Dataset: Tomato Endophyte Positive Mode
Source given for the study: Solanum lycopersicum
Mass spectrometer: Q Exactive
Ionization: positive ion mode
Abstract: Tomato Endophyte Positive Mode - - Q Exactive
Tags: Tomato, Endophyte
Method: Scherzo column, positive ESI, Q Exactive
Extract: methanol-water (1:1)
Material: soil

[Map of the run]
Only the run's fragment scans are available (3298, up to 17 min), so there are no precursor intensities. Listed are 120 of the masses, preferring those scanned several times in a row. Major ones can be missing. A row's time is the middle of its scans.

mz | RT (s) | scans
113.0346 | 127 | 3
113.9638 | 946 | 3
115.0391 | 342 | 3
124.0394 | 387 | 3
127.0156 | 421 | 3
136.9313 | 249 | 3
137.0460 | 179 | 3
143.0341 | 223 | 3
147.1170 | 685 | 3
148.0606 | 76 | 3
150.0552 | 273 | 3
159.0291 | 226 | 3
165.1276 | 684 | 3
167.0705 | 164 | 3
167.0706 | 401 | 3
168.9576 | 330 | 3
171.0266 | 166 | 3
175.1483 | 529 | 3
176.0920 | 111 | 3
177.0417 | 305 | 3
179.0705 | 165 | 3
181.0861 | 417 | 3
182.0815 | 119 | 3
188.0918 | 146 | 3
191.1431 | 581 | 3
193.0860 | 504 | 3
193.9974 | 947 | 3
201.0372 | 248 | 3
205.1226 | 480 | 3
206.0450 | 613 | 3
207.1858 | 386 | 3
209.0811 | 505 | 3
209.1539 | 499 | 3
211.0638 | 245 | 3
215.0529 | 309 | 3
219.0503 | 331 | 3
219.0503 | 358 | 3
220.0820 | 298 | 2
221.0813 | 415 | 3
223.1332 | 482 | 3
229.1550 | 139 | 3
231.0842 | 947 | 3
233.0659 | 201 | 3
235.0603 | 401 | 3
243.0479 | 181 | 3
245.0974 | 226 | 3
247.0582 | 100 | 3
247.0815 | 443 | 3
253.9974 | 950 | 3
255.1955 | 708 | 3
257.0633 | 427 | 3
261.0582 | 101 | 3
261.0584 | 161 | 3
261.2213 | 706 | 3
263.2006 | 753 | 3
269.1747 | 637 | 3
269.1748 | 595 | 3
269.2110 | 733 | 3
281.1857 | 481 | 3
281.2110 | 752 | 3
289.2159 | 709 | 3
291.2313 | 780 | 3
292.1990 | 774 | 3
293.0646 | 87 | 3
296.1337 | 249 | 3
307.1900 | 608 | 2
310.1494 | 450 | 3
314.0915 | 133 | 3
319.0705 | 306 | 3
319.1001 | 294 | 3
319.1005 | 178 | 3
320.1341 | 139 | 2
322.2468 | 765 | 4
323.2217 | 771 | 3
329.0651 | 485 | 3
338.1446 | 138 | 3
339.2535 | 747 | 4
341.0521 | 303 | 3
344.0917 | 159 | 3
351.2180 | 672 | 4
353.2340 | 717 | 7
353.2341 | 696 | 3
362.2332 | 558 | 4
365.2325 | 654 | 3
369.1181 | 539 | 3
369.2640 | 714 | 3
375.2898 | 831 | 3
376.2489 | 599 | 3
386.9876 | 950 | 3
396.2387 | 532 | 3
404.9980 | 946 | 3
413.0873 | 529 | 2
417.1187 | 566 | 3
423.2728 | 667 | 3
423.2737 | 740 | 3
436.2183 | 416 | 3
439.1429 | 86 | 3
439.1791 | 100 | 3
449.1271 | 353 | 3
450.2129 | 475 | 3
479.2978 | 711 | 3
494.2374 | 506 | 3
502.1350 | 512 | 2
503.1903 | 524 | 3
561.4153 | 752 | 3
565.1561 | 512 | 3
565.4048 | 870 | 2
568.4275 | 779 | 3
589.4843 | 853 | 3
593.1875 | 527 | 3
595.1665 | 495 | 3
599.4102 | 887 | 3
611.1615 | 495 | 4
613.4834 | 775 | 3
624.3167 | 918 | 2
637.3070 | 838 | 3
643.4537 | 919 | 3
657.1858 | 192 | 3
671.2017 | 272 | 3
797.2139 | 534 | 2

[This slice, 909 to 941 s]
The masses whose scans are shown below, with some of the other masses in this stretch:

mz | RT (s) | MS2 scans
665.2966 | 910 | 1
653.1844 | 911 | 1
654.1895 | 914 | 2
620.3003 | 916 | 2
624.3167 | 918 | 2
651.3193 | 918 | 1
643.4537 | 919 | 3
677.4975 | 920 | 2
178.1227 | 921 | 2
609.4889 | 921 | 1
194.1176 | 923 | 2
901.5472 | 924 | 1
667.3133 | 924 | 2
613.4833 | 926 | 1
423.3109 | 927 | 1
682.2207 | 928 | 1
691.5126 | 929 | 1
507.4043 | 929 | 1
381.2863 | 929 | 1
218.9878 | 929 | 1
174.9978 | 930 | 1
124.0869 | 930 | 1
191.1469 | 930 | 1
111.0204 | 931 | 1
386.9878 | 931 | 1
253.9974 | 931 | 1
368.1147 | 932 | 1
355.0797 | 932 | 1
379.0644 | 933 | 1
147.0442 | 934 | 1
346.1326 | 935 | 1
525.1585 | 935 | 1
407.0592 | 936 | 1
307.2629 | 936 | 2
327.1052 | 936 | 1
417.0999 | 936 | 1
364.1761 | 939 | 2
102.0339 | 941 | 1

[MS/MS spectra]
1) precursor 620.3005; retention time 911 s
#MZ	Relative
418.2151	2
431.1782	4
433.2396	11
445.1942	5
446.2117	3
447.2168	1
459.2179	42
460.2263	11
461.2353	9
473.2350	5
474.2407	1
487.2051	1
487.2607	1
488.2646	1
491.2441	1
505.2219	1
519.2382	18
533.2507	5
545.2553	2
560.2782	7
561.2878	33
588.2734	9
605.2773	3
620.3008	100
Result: Neutral losses: CH4O to 588.2734, C2H4O2 to 560.2782.

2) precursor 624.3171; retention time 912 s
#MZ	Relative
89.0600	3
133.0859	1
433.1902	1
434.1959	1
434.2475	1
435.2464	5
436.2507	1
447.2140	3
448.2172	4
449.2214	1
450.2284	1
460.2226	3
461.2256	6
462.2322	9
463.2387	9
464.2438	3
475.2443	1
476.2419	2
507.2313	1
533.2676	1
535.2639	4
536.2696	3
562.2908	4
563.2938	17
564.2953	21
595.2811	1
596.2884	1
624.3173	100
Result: Neutral losses: C2H4O2 to 564.2953. Low-mass fragments fit 89.0600 C4H9O2+.

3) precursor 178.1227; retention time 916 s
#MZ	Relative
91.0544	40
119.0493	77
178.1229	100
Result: Ion formula C11H16NO+; adduct and structure open. Confidence 1.00.
Peak formulas, by exact mass: 91.0544 = C7H7+ | 119.0493 = C8H7O+ | 178.1229 = C11H16NO+ (precursor)
Ranked candidates for C11H16NO [M]+: trimethyl(phenacyl)azanium, C[N+](C)(C)CC(=O)c1ccccc1: 0.28 | (2-formylphenyl)methyl-trimethylazanium, C[N+](C)(C)Cc1ccccc1C=O: 0.18 | [(E)-2-(4-hydroxyphenyl)ethenyl]-trimethylazanium, C[N+](C)(C)C=Cc1ccc(O)cc1: 0.13 | trimethyl-(4-methylbenzoyl)azanium, Cc1ccc(C(=O)[N+](C)(C)C)cc1: 0.05 | none of these: 0.36

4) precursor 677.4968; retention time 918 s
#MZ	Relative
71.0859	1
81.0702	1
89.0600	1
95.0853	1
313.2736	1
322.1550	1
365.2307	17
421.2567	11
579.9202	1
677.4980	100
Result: Tentative composition C38H70NaO8+. Confidence 0.67.
Peak formulas, by exact mass: 81.0702 = C6H9+ | 95.0853 = C7H11+ | 313.2736 = C19H37O3+ | 365.2307 = C19H34NaO5+ | 421.2567 = C22H38NaO6+ | 677.4980 = C38H70NaO8+ (precursor)

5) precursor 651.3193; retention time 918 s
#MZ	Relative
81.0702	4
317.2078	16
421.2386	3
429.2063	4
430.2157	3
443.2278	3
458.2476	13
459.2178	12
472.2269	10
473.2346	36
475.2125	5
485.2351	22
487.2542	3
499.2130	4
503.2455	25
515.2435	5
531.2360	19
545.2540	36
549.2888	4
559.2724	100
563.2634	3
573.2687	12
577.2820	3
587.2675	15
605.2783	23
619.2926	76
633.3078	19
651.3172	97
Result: Likely formula C38H42N4O6 ([M+H]+, ion C38H43N4O6+). Confidence 0.89.
Peak formulas, by exact mass: 317.2078 = C15H29N2O5+ | 458.2476 = C33H32NO+ | 472.2269 = C33H30NO2+ | 499.2130 = C31H31O6+ | 531.2360 = C30H33N3O6+• | 545.2540 = C34H33N4O3+ | 559.2724 = C35H35N4O3+ | 587.2675 = C36H35N4O4+ | 605.2783 = C36H37N4O5+ | 619.2926 = C37H39N4O5+ | 633.3078 = C38H41N4O5+ | 651.3172 = C38H43N4O6+ (precursor)

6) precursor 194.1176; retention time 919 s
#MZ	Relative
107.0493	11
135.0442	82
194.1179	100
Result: Ion formula C11H16NO2+; adduct and structure open. Confidence 0.99.
Peak formulas, by exact mass: 107.0493 = C7H7O+ | 135.0442 = C8H7O2+ | 194.1179 = C11H16NO2+ (precursor)

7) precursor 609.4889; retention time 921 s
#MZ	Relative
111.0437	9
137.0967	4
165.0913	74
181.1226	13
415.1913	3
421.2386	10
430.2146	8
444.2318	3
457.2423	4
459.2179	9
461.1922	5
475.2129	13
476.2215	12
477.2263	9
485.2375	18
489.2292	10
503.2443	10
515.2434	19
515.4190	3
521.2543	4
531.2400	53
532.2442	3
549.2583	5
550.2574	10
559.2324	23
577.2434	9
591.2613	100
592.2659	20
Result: Ion formula C40H65O4+; adduct and structure open. A better scan would help confirm this.

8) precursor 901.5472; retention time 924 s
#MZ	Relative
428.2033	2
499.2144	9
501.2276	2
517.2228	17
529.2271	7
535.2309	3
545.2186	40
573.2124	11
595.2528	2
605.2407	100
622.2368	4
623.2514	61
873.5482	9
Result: Likely formula C55H72N4O7 ([M+H]+, ion C55H73N4O7+). Confidence 0.86.
Peak formulas, by exact mass: 545.2186 = C33H29N4O4+ | 573.2124 = C34H29N4O5+ | 605.2407 = C35H33N4O6+ | 623.2514 = C35H35N4O7+

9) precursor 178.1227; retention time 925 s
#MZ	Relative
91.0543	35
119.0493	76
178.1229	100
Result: Ion formula C11H16NO+; adduct and structure open. Confidence 1.00.
Peak formulas, by exact mass: 91.0543 = C7H7+ | 119.0493 = C8H7O+ | 178.1229 = C11H16NO+ (precursor)
Ranked candidates for C11H16NO [M]+: trimethyl(phenacyl)azanium, C[N+](C)(C)CC(=O)c1ccccc1: 0.28 | (2-formylphenyl)methyl-trimethylazanium, C[N+](C)(C)Cc1ccccc1C=O: 0.18 | [(E)-2-(4-hydroxyphenyl)ethenyl]-trimethylazanium, C[N+](C)(C)C=Cc1ccc(O)cc1: 0.13 | trimethyl-(4-methylbenzoyl)azanium, Cc1ccc(C(=O)[N+](C)(C)C)cc1: 0.05 | none of these: 0.36

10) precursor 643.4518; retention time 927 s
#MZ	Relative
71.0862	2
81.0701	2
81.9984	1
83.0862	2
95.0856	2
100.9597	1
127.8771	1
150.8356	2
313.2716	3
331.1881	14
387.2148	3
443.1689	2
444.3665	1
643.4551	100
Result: Tentative composition C37H64NaO7+. Confidence 0.71.
Peak formulas, by exact mass: 71.0862 = C5H11+ | 81.0701 = C6H9+ | 83.0862 = C6H11+ | 95.0856 = C7H11+ | 331.1881 = C18H28NaO4+ | 387.2148 = C21H32NaO5+ | 643.4551 = C37H64NaO7+ (precursor)

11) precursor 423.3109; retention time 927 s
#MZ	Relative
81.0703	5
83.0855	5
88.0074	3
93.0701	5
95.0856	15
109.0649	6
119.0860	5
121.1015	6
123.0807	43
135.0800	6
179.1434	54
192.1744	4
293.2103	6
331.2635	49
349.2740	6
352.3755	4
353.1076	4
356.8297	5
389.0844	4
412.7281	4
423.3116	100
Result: Likely formula C25H42O5 ([M+H]+, ion C25H43O5+). Confidence 0.80.
Peak formulas, by exact mass: 81.0703 = C6H9+ | 83.0855 = C6H11+ | 93.0701 = C7H9+ | 95.0856 = C7H11+ | 109.0649 = C7H9O+ | 119.0860 = C9H11+ | 121.1015 = C9H13+ | 123.0807 = C8H11O+ | 135.0800 = C9H11O+ | 179.1434 = C12H19O+ | 293.2103 = C18H29O3+ | 331.2635 = C22H35O2+ | 349.2740 = C22H37O3+ | 423.3116 = C25H43O5+ (precursor)
Ranked candidates for C25H42O5 [M+H]+: CCCCCc1oc(C=CCCCCCCCCC(=O)OCC(O)CO)c(C)c1C (in silico): 0.16 | none of these: 0.84

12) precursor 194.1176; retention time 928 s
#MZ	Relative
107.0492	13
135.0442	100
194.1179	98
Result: Ion formula C11H16NO2+; adduct and structure open. Confidence 0.99.
Peak formulas, by exact mass: 107.0492 = C7H7O+ | 135.0442 = C8H7O2+ | 194.1179 = C11H16NO2+ (precursor)

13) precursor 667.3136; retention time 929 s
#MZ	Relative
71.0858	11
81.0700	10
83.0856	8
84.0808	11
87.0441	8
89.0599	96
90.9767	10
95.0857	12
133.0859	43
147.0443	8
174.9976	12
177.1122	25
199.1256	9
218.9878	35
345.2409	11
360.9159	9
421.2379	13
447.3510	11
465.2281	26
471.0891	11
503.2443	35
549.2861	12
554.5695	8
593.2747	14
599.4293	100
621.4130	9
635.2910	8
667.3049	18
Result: Likely formula C38H42N4O7 ([M+H]+, ion C38H43N4O7+). A better scan would help confirm this. Confidence 0.86.
Peak formulas, by exact mass: 71.0858 = C5H11+ | 81.0700 = C6H9+ | 83.0856 = C6H11+ | 84.0808 = C5H10N+ | 87.0441 = C4H7O2+ | 95.0857 = C7H11+ | 147.0443 = C9H7O2+ | 345.2409 = C20H31N3O2+• | 593.2747 = C35H37N4O5+
Ranked candidates for C38H42N4O7 [M+H]+: COC(=O)CCC1=C(C)c2cc3[nH]c(cc4nc(cc5[nH]c(cc1n2)c(C)c5CCC(=O)OC)C(CCC(=O)OC)=C4C)c(C)c3C(C)=O: 0.22 | C=Cc1c2[nH]c(c1C)C=C1N=C(C(=C(O)C(=O)OC)C3=NC(=CC4=NC(=C2)C(C)=C4CC)C(C)=C3C(=O)OC)C(CCC(=O)OCC)C1C: 0.10 | CCC1=C(C)C2=NC1=CC1=C(C)C3=C(O)C(C)(C(=O)OC)C(=C4NC(=CC5=NC(=C2)C(CC(=O)OC)=C5C)C(C)C4CCC(=O)OC)C3=N1: 0.06 | C=Cc1c(C)c2cc3nc(c4c5nc(cc6[nH]c(cc1[nH]2)c(C)c6CC)C(C)=C5C(=O)OC4(O)C(=O)OCC)C(CCC(=O)OCC)C3C: 0.03 | COC(=O)CCC1=C(C)C2=NC1=Cc1[nH]c(c(=C(C)O)c1C)=CC1=NC(=CC3=NC(=C2)C(C)=C3CCC(=O)OC)C(CCC(=O)OC)=C1C: 0.03 | none of these: 0.56

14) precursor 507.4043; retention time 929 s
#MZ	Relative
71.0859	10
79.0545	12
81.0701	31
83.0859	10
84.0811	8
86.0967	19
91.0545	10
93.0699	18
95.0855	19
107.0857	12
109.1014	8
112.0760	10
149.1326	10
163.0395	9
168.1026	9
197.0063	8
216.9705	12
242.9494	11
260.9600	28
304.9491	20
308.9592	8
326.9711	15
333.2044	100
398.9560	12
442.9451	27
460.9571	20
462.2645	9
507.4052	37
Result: Low-mass fragments fit 168.1026 C9H14NO2+, 149.1326 C11H17+, 112.0760 C6H10NO+, 109.1014 C8H13+, 107.0857 C8H11+, 95.0855 C7H11+, 93.0699 C7H9+, 91.0545 C7H7+, 86.0967 C5H12N+, 84.0811 C5H10N+, 83.0859 C6H11+, 81.0701 C6H9+, 79.0545 C6H7+, 71.0859 C5H11+. Commonly read as 86.0967 (leucine or isoleucine immonium), though other structures fit.

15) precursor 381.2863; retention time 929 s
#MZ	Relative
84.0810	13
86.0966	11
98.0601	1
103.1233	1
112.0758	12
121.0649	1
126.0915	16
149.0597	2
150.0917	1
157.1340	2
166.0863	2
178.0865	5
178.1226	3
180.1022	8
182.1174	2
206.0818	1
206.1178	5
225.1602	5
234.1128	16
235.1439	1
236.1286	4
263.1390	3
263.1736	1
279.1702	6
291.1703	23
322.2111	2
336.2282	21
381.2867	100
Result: Neutral losses: C2H7N to 336.2282. Low-mass fragments fit 157.1340 C8H17N2O+, 126.0915 C7H12NO+, 112.0758 C6H10NO+, 103.1233 C5H15N2+, 86.0966 C5H12N+, 84.0810 C5H10N+. Commonly read as 86.0966 (leucine or isoleucine immonium), 84.0810 (lysine or pipecolate immonium), though other structures fit. Tentative formulas, best first: C20H37N4O3+, score 0.14.

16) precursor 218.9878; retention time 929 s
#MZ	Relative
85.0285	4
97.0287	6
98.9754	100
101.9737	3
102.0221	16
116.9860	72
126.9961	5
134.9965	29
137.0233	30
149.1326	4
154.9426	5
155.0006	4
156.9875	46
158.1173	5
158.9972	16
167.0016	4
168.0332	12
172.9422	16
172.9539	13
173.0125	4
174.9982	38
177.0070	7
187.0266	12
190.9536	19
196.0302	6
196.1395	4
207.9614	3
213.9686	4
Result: Probably not a sample metabolite as such: calcium adduct ion, CaC5H9NO4S+. Confidence 0.63.

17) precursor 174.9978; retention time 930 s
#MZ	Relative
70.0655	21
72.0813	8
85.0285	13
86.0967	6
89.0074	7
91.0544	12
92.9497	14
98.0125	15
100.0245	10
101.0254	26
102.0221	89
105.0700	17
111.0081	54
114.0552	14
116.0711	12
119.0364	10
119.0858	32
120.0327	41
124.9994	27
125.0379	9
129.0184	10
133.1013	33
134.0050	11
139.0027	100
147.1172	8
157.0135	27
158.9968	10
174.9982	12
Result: Unknown.

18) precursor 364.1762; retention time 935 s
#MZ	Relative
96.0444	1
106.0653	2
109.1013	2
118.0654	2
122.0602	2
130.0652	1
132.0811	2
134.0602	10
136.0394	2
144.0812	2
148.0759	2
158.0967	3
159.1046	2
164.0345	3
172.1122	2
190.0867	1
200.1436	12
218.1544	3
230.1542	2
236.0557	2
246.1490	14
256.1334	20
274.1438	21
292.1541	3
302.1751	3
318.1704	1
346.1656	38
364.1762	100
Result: Tentative composition C19H26NO6+. Confidence 0.77.
Peak formulas, by exact mass: 106.0653 = C7H8N+ | 109.1013 = C8H13+ | 118.0654 = C8H8N+ | 122.0602 = C7H8NO+ | 132.0811 = C9H10N+ | 134.0602 = C8H8NO+ | 136.0394 = C7H6NO2+ | 144.0812 = C10H10N+ | 148.0759 = C9H10NO+ | 158.0967 = C11H12N+ | 164.0345 = C8H6NO3+ | 172.1122 = C12H14N+ | 200.1436 = C14H18N+ | 218.1544 = C14H20NO+ | 230.1542 = C15H20NO+ | 236.0557 = C11H10NO5+ | 246.1490 = C15H20NO2+ | 256.1334 = C16H18NO2+ | 274.1438 = C16H20NO3+ | 292.1541 = C16H22NO4+ | 302.1751 = C18H24NO3+ | 346.1656 = C19H24NO5+ | 364.1762 = C19H26NO6+ (precursor)

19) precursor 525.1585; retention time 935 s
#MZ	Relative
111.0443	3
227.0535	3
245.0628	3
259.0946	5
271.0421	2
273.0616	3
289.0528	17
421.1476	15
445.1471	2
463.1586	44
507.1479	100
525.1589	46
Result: Tentative composition C22H30NaO13+. Confidence 0.79.
Peak formulas, by exact mass: 259.0946 = C13H16NaO4+ | 289.0528 = C9H14NaO9+ | 421.1476 = C19H26NaO9+ | 463.1586 = C21H28NaO10+ | 507.1479 = C22H28NaO12+ | 525.1589 = C22H30NaO13+ (precursor)

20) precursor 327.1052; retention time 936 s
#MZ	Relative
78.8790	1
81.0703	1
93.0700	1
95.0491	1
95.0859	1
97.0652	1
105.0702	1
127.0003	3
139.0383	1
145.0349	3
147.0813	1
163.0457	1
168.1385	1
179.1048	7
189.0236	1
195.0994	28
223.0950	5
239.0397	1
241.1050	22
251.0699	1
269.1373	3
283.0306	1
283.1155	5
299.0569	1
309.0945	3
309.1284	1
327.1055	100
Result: Likely formula C13H20O8 ([M+Na]+, ion C13H20NaO8+). Confidence 0.97.
Peak formulas, by exact mass: 127.0003 = C3H4NaO4+ | 179.1048 = C9H16NaO2+ | 195.0994 = C9H16NaO3+ | 223.0950 = C10H16NaO4+ | 241.1050 = C10H18NaO5+ | 283.1155 = C12H20NaO6+ | 309.0945 = C13H18NaO7+ | 327.1055 = C13H20NaO8+ (precursor)

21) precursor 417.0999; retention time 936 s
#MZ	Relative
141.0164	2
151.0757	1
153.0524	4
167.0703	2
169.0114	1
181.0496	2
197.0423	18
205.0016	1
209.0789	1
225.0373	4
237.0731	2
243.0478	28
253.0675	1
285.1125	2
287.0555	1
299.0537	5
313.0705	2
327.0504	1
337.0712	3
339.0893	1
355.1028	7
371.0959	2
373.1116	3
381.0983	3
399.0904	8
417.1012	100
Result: Level 4: C14H15ClF2N8O3 | [M+H]+.
Peak formulas, by exact mass: 181.0496 = C4H10ClN4O2+ | 243.0478 = C12H5F2N4+ | 287.0555 = C11H8ClN8+ | 299.0537 = C9H10ClN7O3+• | 313.0705 = C13H10ClN8+ | 337.0712 = C12H11ClFN8O+ | 355.1028 = C12H16ClN8O3+ | 371.0959 = C13H14ClF2N8O+ | 373.1116 = C13H16ClF2N8O+ | 381.0983 = C14H15ClFN8O2+ | 399.0904 = C14H14ClF2N8O2+ | 417.1012 = C14H16ClF2N8O3+ (precursor)

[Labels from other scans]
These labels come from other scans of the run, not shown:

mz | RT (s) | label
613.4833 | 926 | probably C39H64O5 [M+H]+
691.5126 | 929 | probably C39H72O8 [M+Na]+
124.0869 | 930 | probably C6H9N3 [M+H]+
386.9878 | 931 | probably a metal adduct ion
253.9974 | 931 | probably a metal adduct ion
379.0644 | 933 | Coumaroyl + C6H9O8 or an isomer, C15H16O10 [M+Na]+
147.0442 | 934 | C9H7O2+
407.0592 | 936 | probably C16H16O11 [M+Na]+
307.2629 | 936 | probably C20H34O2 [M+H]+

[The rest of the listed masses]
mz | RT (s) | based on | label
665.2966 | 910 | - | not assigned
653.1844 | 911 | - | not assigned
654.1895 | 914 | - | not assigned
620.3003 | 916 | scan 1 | not assigned
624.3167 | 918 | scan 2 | not assigned
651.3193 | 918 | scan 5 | probably C38H42N4O6 [M+H]+
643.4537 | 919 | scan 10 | tentatively C37H64NaO7+
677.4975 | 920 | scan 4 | tentatively C38H70NaO8+
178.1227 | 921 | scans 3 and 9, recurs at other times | C11H16NO+ (perhaps background, or a peak's tail)
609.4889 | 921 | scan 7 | probably C40H65O4+
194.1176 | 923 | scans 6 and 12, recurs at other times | C11H16NO2+ (perhaps background, or a peak's tail)
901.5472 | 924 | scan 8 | probably C55H72N4O7 [M+H]+
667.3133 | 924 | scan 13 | probably C38H42N4O7 [M+H]+
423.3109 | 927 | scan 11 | probably C25H42O5 [M+H]+
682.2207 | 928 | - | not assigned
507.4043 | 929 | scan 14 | not assigned
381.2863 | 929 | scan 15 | not assigned
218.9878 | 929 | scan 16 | probably a calcium adduct ion
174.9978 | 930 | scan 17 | not assigned
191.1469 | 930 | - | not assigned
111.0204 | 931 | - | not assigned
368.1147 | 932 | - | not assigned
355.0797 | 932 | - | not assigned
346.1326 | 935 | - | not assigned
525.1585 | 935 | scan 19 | tentatively C22H30NaO13+
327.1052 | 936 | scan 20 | probably C13H20O8 [M+Na]+
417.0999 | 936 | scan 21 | probably C14H15ClF2N8O3 [M+H]+
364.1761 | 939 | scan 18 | tentatively C19H26NO6+
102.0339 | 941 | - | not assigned